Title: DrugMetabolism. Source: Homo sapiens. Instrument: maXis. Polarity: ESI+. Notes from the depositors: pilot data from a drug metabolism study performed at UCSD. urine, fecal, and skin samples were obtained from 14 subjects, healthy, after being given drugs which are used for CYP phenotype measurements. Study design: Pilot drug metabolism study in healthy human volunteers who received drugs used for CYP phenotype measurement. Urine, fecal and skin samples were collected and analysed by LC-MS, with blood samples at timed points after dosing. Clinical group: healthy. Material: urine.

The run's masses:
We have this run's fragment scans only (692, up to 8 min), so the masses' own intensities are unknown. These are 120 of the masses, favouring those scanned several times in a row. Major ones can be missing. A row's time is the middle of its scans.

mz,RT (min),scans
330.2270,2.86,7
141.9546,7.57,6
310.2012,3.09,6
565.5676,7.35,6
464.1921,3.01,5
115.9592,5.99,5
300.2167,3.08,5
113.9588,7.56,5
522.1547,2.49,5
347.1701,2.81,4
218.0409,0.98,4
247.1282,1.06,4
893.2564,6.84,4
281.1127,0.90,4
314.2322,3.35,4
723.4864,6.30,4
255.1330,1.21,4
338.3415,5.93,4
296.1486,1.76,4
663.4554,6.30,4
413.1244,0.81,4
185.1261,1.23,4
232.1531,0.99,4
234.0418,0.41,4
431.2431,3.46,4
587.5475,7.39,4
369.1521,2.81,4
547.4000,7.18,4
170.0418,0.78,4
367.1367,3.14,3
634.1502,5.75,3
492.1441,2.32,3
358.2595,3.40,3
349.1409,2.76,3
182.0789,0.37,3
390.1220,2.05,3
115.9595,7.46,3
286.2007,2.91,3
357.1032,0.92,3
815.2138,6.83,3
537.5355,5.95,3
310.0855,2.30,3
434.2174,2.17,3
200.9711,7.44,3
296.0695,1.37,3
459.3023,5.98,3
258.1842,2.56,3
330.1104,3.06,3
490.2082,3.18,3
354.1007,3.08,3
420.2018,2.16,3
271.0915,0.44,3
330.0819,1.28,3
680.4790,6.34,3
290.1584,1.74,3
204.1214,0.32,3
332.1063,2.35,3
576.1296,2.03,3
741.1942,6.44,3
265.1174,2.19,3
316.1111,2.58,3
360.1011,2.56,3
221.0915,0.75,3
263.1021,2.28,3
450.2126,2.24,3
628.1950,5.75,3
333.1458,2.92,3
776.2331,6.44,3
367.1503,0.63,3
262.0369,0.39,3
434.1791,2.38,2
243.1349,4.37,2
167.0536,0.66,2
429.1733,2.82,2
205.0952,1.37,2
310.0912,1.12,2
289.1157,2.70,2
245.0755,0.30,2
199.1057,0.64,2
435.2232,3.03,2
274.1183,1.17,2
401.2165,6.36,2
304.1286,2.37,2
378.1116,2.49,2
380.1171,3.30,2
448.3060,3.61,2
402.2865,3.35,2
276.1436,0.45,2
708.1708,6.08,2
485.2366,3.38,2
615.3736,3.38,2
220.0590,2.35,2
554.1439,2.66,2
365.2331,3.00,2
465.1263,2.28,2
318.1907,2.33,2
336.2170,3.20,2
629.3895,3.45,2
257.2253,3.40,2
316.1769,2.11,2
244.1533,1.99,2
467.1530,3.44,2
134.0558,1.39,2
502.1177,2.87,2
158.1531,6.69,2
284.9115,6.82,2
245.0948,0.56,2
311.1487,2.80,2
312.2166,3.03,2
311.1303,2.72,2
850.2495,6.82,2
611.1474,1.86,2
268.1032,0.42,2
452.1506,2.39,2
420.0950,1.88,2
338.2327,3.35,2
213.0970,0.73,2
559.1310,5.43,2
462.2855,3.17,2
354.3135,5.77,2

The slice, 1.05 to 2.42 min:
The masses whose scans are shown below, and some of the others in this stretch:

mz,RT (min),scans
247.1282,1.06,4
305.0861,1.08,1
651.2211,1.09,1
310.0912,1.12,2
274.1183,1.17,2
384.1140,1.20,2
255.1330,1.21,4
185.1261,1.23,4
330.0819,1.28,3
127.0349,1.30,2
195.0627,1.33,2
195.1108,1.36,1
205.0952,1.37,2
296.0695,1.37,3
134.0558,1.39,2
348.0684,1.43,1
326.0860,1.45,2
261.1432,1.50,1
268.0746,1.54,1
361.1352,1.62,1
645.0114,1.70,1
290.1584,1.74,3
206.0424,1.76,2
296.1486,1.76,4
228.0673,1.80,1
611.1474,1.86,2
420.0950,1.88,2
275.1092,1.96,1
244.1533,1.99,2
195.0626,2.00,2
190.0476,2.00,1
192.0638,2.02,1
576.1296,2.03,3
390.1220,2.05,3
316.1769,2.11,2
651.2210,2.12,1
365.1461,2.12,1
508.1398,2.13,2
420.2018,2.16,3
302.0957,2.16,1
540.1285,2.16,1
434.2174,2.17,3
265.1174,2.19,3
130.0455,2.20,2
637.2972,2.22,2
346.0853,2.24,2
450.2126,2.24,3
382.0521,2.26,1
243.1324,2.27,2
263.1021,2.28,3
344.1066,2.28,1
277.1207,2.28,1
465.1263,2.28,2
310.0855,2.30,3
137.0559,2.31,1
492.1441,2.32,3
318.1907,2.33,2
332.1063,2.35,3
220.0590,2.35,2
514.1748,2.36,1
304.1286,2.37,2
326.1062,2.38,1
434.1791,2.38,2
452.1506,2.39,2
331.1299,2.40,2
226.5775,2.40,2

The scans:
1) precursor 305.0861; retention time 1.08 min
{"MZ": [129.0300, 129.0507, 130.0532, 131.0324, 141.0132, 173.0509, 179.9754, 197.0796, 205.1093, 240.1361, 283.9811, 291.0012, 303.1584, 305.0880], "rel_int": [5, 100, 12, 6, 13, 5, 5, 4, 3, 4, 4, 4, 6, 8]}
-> Composition C12H17O9+; not identified further. A better scan would help confirm this. Some main peaks are unassigned, so the spectrum may be mixed.

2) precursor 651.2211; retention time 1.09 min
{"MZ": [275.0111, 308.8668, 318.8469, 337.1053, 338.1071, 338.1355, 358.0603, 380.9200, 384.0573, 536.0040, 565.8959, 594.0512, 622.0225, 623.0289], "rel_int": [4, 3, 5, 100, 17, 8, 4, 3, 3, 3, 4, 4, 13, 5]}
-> Tentative composition C36H36NaO10+.

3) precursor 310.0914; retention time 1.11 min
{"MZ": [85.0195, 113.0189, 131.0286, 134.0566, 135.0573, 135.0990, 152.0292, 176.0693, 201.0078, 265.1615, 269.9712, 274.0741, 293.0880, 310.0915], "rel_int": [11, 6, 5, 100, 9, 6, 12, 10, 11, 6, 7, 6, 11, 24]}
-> C14H16NO7+; most likely C14H15NO7 as [M+H]+. No structure assigned.
Peak formulas, by exact mass: m/z 176.0693 C10H10NO2+ | m/z 310.0915 C14H16NO7+ (precursor)

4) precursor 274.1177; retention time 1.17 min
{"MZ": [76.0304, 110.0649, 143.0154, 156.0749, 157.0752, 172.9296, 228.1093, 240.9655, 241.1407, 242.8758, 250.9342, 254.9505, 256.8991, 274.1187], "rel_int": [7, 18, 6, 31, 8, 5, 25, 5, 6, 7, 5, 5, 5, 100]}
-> Composition C14H16N3O3+; not identified further. A better scan would help confirm this.

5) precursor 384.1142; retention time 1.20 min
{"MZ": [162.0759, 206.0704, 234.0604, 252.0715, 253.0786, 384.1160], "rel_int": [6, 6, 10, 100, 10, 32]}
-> C14H17N5O8, seen as [M+H]+; assigned to S-N6-succinyladenosine, O=C(O)CC(Nc1ncnc2c1ncn2C1OC(CO)C(O)C1O)C(=O)O. Class: Purine nucleosides.
Peak formulas, by exact mass: m/z 206.0704 C13H8N3+ | m/z 252.0715 C9H10N5O4+ (*n1cnc2c(NC(CC(=O)O)C(=O)O)ncnc21) | m/z 384.1160 C14H18N5O8+ (precursor)
Candidates for C14H17N5O8 [M+H]+, with the chance of each: S-N6-succinyladenosine, O=C(O)CC(Nc1ncnc2c1ncn2C1OC(CO)C(O)C1O)C(=O)O, p=90% | other, p=10%

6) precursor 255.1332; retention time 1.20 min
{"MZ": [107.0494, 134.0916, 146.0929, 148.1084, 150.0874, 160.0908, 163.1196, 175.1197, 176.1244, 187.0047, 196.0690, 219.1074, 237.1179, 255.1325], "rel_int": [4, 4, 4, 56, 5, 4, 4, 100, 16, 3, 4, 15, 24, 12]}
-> Tentatively pyrraline, NC(CCCCn1c(C=O)ccc1CO)C(=O)O (C12H18N2O4, [M+H]+). Class: Carboxylic acids and derivatives.
Candidates for C12H18N2O4 [M+H]+, with the chance of each: pyrraline, NC(CCCCn1c(C=O)ccc1CO)C(=O)O, p=64% | NCCCCC(C(=O)O)n1c(C=O)ccc1CO (in silico), p=3% | other, p=33%

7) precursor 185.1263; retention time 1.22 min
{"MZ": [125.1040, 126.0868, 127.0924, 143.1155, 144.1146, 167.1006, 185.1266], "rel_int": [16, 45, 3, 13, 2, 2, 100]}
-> Tentative composition C9H17N2O2+. A better scan would help confirm this.

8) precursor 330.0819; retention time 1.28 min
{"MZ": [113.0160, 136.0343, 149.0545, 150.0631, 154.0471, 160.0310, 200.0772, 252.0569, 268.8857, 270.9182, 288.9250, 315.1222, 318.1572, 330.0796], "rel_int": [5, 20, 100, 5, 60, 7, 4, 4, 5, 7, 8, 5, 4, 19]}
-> Tentative composition C13H16NO9+. A better scan would help confirm this.

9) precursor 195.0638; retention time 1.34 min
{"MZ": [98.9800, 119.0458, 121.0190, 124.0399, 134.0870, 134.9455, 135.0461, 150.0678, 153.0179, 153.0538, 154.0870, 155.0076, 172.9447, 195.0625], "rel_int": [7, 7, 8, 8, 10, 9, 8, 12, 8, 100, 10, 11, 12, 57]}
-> C10H11O4+; most likely C10H10O4 as [M+H]+. No structure assigned.
Peak formulas, by exact mass: m/z 153.0179 C7H5O4+ (C3H6 lost) | m/z 153.0538 C8H9O3+ (C2H2O lost) | m/z 195.0625 C10H11O4+ (precursor)

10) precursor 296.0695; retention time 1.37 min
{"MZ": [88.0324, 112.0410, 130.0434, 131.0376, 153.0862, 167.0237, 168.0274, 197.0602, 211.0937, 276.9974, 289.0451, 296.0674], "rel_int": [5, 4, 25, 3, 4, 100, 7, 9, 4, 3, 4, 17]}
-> Candidate ion formulas, none certain: C12H14N3O4S+ 0.56. If right, neutral C12H13N3O4S, [M+H]+.

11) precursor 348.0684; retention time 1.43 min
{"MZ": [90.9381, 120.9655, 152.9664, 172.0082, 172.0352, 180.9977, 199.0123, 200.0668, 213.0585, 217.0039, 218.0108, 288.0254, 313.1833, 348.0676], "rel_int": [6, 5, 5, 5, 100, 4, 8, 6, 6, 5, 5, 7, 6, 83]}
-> Tentative composition C14H15NNaO8+. Another ion of the same compound would help confirm this.
Peak formulas, by exact mass: m/z 172.0082 C2H6NO8+ | m/z 172.0352 C8H7NNaO2+ | m/z 180.9977 C4H5O8+ | m/z 200.0668 C10H11NNaO2+ | m/z 348.0676 C14H15NNaO8+ (precursor)

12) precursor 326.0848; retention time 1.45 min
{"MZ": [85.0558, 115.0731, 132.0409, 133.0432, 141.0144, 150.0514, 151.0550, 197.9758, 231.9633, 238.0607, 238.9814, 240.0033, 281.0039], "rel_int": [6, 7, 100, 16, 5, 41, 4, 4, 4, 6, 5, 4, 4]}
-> Tentative composition C14H16NO8+. Class: Organooxygen compounds.

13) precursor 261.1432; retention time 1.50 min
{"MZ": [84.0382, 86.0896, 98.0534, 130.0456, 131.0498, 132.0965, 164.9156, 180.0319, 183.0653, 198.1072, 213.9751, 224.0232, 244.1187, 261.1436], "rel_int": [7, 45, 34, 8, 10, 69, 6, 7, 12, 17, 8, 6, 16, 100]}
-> Composition C11H21N2O5+; not identified further. A better scan would help confirm this. Some main peaks are unassigned, so the spectrum may be mixed.

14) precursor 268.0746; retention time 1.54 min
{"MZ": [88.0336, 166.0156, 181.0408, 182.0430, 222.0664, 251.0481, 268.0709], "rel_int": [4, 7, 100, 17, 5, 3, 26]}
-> [M+H]+ of C11H13N3O3S, probably COc1ccc2nc(SCC(N)C(=O)O)[nH]c2c1.
Peak formulas, by exact mass: m/z 222.0664 C10H12N3OS+ (CH2O2 lost) | m/z 268.0709 C11H14N3O3S+ (precursor)
Candidates for C11H13N3O3S [M+H]+, with the chance of each: COc1ccc2nc(SCC(N)C(=O)O)[nH]c2c1, p=70% | other, p=30%

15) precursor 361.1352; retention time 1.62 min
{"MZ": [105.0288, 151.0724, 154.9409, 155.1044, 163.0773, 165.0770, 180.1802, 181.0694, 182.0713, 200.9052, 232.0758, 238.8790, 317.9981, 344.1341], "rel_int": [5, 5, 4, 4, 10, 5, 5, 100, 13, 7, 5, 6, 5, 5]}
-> Tentatively Theophylline, Cn1c(=O)c2[nH]cnc2n(C)c1=O (C7H8N4O2, [2M+H]+). Another ion of the same compound would help confirm this.
Peak formulas, by exact mass: m/z 105.0288 C2H5N2O3+ | m/z 165.0770 C7H9N4O+

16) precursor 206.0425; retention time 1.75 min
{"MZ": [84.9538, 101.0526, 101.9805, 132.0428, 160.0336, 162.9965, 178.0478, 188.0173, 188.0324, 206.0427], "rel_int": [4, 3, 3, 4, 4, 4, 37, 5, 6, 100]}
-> C10H8NO4+; most likely C10H7NO4 as [M+H]+. No structure assigned.
Peak formulas, by exact mass: m/z 101.9805 C2NO4+ | m/z 132.0428 C8H6NO+ (C2H2O3 lost) | m/z 178.0478 C9H8NO3+ (CO lost) | m/z 188.0324 C10H6NO3+ (H2O lost) | m/z 206.0427 C10H8NO4+ (precursor)
Candidates for C10H7NO4 [M+H]+, with the chance of each: xanthurenic acid, O=C(O)c1cc(O)c2cccc(O)c2n1, p=16% | 6-hydroxykynurenic acid, O=C(O)c1cc(=O)c2cc(O)ccc2[nH]1, p=5% | other, p=79%

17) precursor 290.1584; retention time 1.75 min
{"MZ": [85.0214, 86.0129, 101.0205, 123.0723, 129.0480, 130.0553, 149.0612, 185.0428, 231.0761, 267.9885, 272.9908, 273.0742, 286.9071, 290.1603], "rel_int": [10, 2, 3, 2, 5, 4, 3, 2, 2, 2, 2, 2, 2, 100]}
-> Tentative composition C13H24NO6+. A better scan would help confirm this.

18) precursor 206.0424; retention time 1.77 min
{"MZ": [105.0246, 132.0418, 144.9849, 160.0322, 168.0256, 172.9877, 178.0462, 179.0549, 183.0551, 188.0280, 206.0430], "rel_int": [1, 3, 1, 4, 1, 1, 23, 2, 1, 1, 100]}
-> Composition C10H8NO4+; not identified further. A better scan would help confirm this.

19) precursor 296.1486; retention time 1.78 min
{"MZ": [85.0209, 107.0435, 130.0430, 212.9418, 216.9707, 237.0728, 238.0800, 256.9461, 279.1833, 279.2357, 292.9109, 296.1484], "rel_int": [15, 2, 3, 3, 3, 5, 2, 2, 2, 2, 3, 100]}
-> Tentative composition C15H22NO5+. A better scan would help confirm this.

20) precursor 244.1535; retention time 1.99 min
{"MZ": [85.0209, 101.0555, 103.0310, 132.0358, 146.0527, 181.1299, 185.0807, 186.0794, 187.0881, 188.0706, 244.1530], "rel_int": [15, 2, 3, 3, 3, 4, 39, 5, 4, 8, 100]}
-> Composition C12H22NO4+; not identified further. Class: Fatty Acyls.
Peak formulas, by exact mass: m/z 185.0807 C9H13O4+ (C3H9N lost) | m/z 244.1530 C12H22NO4+ (precursor)

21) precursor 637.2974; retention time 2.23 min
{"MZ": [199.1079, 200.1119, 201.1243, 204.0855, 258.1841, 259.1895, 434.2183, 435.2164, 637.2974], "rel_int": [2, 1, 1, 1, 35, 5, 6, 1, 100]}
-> C31H45N2O12+; most likely C31H44N2O12 as [M+H]+. No structure assigned. Class: Morphinans.
Peak formulas, by exact mass: m/z 199.1079 C9H15N2O3+ | m/z 258.1841 C17H24NO+ | m/z 434.2183 C23H32NO7+ | m/z 637.2974 C31H45N2O12+ (precursor)

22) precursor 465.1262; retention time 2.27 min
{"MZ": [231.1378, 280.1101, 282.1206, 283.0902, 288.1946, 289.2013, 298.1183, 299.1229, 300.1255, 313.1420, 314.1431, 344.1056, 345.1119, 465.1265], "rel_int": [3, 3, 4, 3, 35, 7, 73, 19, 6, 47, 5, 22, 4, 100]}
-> Candidate ion formulas, none certain: C20H25N4O5S2+ 0.13.

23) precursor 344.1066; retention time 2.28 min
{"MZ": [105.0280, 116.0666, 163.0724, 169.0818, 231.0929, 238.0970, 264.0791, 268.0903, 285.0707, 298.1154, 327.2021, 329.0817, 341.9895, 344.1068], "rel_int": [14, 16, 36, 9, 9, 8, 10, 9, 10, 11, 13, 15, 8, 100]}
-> Candidate ion formulas, none certain: C17H18N3O3S+ 0.36.

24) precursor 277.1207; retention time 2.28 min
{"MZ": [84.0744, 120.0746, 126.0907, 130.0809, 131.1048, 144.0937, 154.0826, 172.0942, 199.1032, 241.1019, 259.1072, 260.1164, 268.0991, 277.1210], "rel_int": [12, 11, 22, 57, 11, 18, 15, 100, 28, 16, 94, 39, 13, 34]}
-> Tentative composition C11H21N2O4S+.
Peak formulas, by exact mass: m/z 126.0907 C7H12NO+ | m/z 131.1048 C7H15O2+ | m/z 172.0942 C8H14NO3+ | m/z 241.1019 C11H17N2O2S+ (2 H2O lost) | m/z 259.1072 C11H19N2O3S+ (H2O lost) | m/z 277.1210 C11H21N2O4S+ (precursor)

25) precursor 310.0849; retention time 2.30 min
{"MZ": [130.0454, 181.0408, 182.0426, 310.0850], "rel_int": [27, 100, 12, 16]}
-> Candidate ion formulas, none certain: C13H16N3O4S+ 0.73. If right, neutral C13H15N3O4S, [M+H]+. Precursor loses C5H7NO3 to 181.0408.

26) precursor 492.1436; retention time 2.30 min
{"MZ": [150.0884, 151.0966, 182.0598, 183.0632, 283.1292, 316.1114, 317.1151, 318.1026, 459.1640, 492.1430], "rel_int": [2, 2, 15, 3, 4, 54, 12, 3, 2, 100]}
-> Tentative composition C22H26N3O8S+.
Peak formulas, by exact mass: m/z 318.1026 C19H16N3S+ | m/z 492.1430 C22H26N3O8S+ (precursor)
Candidates for C22H25N3O8S [M+H]+, with the chance of each: COc1c(C)cnc(CSc2nc3ccc(OC4OC(C(=O)O)C(O)C(O)C4O)cc3[nH]2)c1C (in silico), p=17% | other, p=83%

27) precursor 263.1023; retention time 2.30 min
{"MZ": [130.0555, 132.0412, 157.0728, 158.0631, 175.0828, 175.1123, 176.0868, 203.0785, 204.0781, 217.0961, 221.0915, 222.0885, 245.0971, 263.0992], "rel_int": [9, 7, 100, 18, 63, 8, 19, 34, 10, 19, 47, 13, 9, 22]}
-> C13H15N2O4+; most likely C13H14N2O4 as [M+H]+. No structure assigned.
Peak formulas, by exact mass: m/z 175.1123 C12H15O+ (CN2O3 lost) | m/z 203.0785 C11H11N2O2+ (C2H4O2 lost) | m/z 217.0961 C12H13N2O2+ (CH2O2 lost) | m/z 221.0915 C11H13N2O3+ (C2H2O lost) | m/z 263.0992 C13H15N2O4+ (precursor)

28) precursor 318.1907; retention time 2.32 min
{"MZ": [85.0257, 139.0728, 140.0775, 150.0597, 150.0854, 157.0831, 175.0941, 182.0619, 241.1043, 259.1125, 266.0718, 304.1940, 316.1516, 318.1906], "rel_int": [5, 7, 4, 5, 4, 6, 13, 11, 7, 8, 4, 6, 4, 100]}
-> Tentative composition C15H28NO6+. A better scan would help confirm this.

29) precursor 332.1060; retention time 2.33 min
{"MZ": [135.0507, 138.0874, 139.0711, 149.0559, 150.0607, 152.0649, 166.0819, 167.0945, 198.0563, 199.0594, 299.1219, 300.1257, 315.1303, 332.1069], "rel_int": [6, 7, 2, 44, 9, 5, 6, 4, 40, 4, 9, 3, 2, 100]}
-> Tentative composition C16H18N3O3S+. A better scan would help confirm this.

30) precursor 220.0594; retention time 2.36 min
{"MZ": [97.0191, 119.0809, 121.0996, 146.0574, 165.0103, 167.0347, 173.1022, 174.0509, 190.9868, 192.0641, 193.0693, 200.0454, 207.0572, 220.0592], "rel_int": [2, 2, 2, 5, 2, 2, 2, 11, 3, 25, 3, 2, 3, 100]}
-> Tentative composition C11H10NO4+.
Peak formulas, by exact mass: m/z 167.0347 C8H7O4+ (C3H3N lost) | m/z 192.0641 C10H10NO3+ (CO lost) | m/z 220.0592 C11H10NO4+ (precursor)
Candidates for C11H9NO4 [M+H]+, with the chance of each: 4-hydroxy-8-methoxyquinoline-2-carboxylic acid, COc1cccc2c(O)cc(C(=O)O)nc12, p=21% | other, p=79%

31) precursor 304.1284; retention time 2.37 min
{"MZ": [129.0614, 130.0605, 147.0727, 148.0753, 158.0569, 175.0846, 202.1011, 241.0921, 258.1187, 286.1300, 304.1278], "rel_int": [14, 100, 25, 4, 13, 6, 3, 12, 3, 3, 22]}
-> Tentatively indol-3-ylacetylglutamine, NC(=O)CCC(NC(=O)Cc1c[nH]c2ccccc12)C(=O)O (C15H17N3O4, [M+H]+). Class: Carboxylic acids and derivatives.
Peak formulas, by exact mass: m/z 130.0605 C4H8N3O2+ | m/z 175.0846 C10H11N2O+ | m/z 304.1278 C15H18N3O4+ (precursor)
Candidates for C15H17N3O4 [M+H]+, with the chance of each: indol-3-ylacetylglutamine, NC(=O)CCC(NC(=O)Cc1c[nH]c2ccccc12)C(=O)O, p=68% | other, p=32%

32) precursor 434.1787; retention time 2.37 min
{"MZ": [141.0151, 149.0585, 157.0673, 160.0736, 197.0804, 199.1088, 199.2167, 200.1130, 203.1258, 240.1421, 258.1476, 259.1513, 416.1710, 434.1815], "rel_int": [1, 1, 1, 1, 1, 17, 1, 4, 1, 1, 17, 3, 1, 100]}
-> Precursor loses C6H8O6 to 258.1476.

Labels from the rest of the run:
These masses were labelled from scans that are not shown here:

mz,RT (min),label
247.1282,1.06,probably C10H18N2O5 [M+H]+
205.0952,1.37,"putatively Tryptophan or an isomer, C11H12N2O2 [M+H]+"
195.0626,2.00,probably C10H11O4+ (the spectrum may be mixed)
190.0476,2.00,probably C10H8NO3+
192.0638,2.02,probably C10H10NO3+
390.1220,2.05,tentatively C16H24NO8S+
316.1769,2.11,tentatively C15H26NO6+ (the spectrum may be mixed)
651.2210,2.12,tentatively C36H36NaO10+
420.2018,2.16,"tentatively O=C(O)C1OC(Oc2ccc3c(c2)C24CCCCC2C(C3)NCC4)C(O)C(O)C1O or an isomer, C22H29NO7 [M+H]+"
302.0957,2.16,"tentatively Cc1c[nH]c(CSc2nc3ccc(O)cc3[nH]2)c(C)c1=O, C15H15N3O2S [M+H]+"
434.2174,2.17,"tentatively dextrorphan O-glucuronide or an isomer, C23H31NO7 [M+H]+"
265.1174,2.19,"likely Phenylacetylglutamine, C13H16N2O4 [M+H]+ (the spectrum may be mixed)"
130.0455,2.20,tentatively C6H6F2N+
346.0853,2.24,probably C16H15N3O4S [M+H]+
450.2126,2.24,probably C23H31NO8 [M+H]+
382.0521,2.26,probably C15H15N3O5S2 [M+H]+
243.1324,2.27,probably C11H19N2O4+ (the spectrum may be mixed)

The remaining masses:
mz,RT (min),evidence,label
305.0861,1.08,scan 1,probably C12H17O9+ (the spectrum may be mixed)
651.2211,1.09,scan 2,tentatively C36H36NaO10+
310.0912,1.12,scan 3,probably C14H15NO7 [M+H]+
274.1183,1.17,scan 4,probably C14H16N3O3+
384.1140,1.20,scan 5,"S-N6-succinyladenosine, C14H17N5O8 [M+H]+"
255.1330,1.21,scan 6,"tentatively pyrraline, C12H18N2O4 [M+H]+"
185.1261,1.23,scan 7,tentatively C9H17N2O2+
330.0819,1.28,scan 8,tentatively C13H16NO9+
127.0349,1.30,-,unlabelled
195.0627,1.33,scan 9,probably C10H10O4 [M+H]+
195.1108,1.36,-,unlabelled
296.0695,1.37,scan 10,unlabelled
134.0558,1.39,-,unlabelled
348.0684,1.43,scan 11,tentatively C14H15NNaO8+
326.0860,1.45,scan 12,tentatively C14H16NO8+
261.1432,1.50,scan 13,probably C11H21N2O5+ (the spectrum may be mixed)
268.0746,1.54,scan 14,"likely COc1ccc2nc(SCC(N)C(=O)O)[nH]c2c1, C11H13N3O3S [M+H]+"
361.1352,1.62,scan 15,"tentatively Theophylline, C7H8N4O2 [2M+H]+"
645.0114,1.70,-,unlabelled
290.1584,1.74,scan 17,tentatively C13H24NO6+
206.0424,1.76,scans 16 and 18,probably C10H7NO4 [M+H]+
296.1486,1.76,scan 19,tentatively C15H22NO5+
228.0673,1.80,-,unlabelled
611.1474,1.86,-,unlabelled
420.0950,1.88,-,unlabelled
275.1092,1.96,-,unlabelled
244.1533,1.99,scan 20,C12H22NO4+
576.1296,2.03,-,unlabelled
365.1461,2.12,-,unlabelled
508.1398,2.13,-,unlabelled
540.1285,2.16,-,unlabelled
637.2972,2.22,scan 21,probably C31H44N2O12 [M+H]+
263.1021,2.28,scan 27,probably C13H14N2O4 [M+H]+
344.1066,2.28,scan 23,unlabelled
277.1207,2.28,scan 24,tentatively C11H21N2O4S+
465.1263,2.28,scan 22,unlabelled
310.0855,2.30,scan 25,unlabelled
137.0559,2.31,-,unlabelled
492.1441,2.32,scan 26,tentatively C22H26N3O8S+
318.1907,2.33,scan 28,tentatively C15H28NO6+
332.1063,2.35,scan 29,tentatively C16H18N3O3S+
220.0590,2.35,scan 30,tentatively C11H10NO4+
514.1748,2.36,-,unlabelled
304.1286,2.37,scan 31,"tentatively indol-3-ylacetylglutamine, C15H17N3O4 [M+H]+"
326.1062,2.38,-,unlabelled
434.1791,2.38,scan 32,unlabelled
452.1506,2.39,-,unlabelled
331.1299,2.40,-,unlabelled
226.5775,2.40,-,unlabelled